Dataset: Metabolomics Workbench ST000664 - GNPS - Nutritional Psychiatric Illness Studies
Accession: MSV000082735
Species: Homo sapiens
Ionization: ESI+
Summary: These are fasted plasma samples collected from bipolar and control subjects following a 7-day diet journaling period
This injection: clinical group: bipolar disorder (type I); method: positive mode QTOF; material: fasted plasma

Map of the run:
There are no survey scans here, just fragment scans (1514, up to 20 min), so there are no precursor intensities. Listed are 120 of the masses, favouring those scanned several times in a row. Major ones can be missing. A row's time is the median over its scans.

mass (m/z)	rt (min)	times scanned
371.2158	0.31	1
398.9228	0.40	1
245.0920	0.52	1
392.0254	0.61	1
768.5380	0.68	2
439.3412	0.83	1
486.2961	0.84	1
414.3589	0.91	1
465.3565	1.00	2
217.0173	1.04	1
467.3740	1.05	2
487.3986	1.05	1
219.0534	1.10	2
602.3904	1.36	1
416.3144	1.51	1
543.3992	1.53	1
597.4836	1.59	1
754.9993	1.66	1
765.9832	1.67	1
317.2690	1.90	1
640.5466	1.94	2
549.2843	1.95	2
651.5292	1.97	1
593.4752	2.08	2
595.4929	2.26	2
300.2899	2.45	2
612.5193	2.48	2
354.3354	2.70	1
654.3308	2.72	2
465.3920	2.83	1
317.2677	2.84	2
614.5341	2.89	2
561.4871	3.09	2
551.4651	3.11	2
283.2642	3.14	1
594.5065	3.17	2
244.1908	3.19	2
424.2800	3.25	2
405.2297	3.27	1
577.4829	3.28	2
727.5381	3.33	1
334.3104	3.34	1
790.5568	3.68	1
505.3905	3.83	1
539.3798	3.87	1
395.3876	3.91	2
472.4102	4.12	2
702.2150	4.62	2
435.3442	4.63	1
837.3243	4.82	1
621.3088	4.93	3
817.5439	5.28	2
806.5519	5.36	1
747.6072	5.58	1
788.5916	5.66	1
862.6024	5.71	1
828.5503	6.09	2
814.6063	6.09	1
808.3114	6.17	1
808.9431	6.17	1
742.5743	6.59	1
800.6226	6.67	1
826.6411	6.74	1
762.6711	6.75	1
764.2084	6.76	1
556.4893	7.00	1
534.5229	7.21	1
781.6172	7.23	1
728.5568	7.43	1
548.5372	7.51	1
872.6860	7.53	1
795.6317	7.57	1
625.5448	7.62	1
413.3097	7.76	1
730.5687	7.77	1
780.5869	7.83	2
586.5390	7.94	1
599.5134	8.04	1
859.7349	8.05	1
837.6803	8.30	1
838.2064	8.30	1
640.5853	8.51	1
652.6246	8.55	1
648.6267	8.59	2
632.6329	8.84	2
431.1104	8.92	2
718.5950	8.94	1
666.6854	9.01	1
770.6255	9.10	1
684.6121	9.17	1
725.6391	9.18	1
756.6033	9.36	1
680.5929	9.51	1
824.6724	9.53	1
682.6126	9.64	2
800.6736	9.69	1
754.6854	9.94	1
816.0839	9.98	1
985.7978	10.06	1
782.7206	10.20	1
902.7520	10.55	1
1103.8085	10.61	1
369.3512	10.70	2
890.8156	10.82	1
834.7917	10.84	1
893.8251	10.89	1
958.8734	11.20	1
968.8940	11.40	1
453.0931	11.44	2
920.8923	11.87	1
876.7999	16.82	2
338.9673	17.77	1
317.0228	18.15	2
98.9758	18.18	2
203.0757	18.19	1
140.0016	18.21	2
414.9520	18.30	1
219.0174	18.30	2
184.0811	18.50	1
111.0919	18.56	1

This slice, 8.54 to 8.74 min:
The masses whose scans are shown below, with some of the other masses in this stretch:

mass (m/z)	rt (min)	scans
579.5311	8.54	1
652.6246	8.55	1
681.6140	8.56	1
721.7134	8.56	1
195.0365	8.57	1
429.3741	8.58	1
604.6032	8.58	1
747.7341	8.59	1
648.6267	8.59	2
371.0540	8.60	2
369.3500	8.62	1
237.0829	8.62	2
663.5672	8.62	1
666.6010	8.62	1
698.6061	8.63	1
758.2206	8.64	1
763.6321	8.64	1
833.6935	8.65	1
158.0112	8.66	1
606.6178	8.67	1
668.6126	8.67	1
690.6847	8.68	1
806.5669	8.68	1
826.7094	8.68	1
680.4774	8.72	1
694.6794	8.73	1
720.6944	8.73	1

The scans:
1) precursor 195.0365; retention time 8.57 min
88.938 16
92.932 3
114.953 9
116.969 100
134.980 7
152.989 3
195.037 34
Likely inorganic or metal-containing ion. Confidence 0.80.

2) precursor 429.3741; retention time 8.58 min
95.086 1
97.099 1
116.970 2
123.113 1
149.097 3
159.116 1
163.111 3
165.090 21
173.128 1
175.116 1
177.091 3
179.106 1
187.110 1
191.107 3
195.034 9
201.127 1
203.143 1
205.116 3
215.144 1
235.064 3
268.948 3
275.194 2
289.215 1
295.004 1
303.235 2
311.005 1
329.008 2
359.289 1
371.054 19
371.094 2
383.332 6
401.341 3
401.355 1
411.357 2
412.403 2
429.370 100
Precursor loses C2H6O to 383.332. Likely formula C29H48O2 ([M+H]+, ion C29H49O2+).

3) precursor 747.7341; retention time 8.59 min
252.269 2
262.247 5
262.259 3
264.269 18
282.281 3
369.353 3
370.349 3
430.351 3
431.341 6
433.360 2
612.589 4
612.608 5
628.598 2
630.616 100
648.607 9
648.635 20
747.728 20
Fragment formulas: 630.616 C42H80NO2+, 264.269 C18H34N+. A weak lead: Cer 48:3;O2, C48H91NO3, [M+NH4]+. Confidence 0.62.

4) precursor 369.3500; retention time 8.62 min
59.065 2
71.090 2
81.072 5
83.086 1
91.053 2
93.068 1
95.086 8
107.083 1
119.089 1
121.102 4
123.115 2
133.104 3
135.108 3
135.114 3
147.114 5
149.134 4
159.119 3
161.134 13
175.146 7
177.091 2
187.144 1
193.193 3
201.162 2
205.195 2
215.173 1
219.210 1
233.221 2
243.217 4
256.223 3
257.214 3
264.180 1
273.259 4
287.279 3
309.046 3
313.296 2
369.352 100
Composition C27H45+; not identified further. May be an in-source fragment.

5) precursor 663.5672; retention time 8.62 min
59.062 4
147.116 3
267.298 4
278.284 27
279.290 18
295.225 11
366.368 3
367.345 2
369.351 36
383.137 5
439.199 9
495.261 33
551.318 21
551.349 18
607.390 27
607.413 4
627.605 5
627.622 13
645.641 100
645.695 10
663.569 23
Composition C45H75O3+; not identified further. A better scan would help confirm this. Some main peaks are unassigned, so the spectrum may be mixed.

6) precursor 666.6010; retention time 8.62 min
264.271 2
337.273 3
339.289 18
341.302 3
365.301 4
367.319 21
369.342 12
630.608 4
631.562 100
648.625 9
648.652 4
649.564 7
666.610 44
The fragments point to diacylglycerol: DG 18:1_20:1, C41H76O5, [M+NH4]+.

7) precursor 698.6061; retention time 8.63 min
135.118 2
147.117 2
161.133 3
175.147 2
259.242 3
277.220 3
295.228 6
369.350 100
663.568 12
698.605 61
Fragments: 369.350 C27H45+, 295.228 C18H31O3+. Likely formula C45H76O4 ([M+NH4]+, ion C45H80NO4+). Confidence 0.99. Class: Steroids and steroid derivatives.

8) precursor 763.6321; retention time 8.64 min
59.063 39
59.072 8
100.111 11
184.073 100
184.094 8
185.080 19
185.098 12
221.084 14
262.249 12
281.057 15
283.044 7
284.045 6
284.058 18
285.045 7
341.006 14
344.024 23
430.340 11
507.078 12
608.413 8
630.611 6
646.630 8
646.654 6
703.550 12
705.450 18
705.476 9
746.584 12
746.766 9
A weak lead: PC O-34:1, C42H84NO7P, [M+NH4]+.

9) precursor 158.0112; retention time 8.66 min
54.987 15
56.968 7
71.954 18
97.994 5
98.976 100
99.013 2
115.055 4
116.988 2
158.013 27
Likely inorganic or metal-containing ion. Confidence 0.80.

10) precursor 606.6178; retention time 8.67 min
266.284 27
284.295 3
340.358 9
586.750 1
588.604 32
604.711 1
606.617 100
Assigned product ions: 340.358 C22H46NO+, 284.295 C18H38NO+, 266.284 C18H36N+. Composition C40H80NO2+; not identified further. Confidence 1.00. Class: Sphingolipids.
Chance of each structure for C40H79NO2 [M+H]+: N-[(E,2S,3R)-3-hydroxyoctadec-4-en-2-yl]docosanamide, CCCCCCCCCCCCCC=CC(O)C(C)NC(=O)CCCCCCCCCCCCCCCCCCCCC, p=0.43 | CCCCCCCCCCCCCC=CC(O)CCNC(=O)CCCCCCCCCCCCCCCCCCCCC (in silico), p=0.03 | CCCCCCCCCCCCCC=CCC(CO)NC(=O)CCCCCCCCCCCCCCCCCCCCC (in silico), p=0.03 | not listed, p=0.51

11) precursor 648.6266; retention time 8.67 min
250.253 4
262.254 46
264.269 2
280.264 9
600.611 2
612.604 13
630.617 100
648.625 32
Likely formula C42H81NO3 ([M+H]+, ion C42H82NO3+). Confidence 0.99. Class: Sphingolipids.

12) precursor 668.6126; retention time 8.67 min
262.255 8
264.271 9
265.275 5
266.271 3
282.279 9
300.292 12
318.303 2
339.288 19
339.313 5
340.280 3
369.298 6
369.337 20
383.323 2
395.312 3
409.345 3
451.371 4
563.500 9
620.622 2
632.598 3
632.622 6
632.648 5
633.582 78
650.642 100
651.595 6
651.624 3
Composition C41H82NO5+; not identified further. Confidence 0.98. Class: Glycerolipids.

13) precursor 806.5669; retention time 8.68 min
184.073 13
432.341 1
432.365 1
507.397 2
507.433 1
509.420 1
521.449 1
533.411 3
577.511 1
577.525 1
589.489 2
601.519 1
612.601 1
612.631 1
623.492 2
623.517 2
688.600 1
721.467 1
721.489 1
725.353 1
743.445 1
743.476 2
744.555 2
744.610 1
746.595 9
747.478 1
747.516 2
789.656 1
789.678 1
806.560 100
Fragments are those of a phosphatidylcholine. Mass fits PC 38:6, C46H80NO8P, as [M+H]+.

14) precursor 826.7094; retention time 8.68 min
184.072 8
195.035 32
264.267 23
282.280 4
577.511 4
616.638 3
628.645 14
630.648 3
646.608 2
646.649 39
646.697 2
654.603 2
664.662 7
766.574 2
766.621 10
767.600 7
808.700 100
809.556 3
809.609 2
Likely formula C49H95NO8 ([M+H]+, ion C49H96NO8+). Confidence 0.92.

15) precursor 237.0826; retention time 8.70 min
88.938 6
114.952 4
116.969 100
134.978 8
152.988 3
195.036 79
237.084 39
Likely inorganic or metal-containing ion. Confidence 0.93.

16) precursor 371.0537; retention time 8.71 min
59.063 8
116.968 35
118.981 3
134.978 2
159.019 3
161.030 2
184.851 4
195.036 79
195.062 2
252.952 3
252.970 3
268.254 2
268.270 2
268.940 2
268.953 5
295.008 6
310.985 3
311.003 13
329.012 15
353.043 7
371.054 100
Likely metal adduct ion. Confidence 0.78.

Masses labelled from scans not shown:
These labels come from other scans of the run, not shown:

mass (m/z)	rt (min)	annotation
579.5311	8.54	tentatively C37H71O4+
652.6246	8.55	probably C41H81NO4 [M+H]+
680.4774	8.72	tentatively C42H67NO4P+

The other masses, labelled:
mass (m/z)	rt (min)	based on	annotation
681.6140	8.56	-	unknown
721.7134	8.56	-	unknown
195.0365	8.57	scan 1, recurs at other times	probably an inorganic or metal-containing ion (perhaps background, or a peak's tail)
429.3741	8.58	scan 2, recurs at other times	probably C29H48O2 [M+H]+ (perhaps background, or a peak's tail)
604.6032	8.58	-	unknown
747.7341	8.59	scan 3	tentatively Cer 48:3;O2, C48H91NO3 [M+NH4]+
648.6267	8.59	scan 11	probably C42H81NO3 [M+H]+
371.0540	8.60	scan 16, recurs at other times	probably a metal adduct ion (perhaps background, or a peak's tail)
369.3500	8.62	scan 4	probably C27H45+
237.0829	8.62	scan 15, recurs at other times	probably an inorganic or metal-containing ion (perhaps background, or a peak's tail)
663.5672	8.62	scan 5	probably C45H75O3+ (the spectrum may be mixed)
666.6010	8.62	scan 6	DG 18:1_20:1, C41H76O5 [M+NH4]+
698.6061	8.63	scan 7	probably C45H76O4 [M+NH4]+
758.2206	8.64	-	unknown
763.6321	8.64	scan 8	tentatively PC O-34:1, C42H84NO7P [M+NH4]+
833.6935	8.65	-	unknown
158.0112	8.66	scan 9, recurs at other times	probably an inorganic or metal-containing ion (perhaps background, or a peak's tail)
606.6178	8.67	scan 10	C40H80NO2+
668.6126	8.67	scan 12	C41H82NO5+
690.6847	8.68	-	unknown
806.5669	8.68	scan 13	PC 38:6, C46H80NO8P [M+H]+
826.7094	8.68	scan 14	probably C49H95NO8 [M+H]+
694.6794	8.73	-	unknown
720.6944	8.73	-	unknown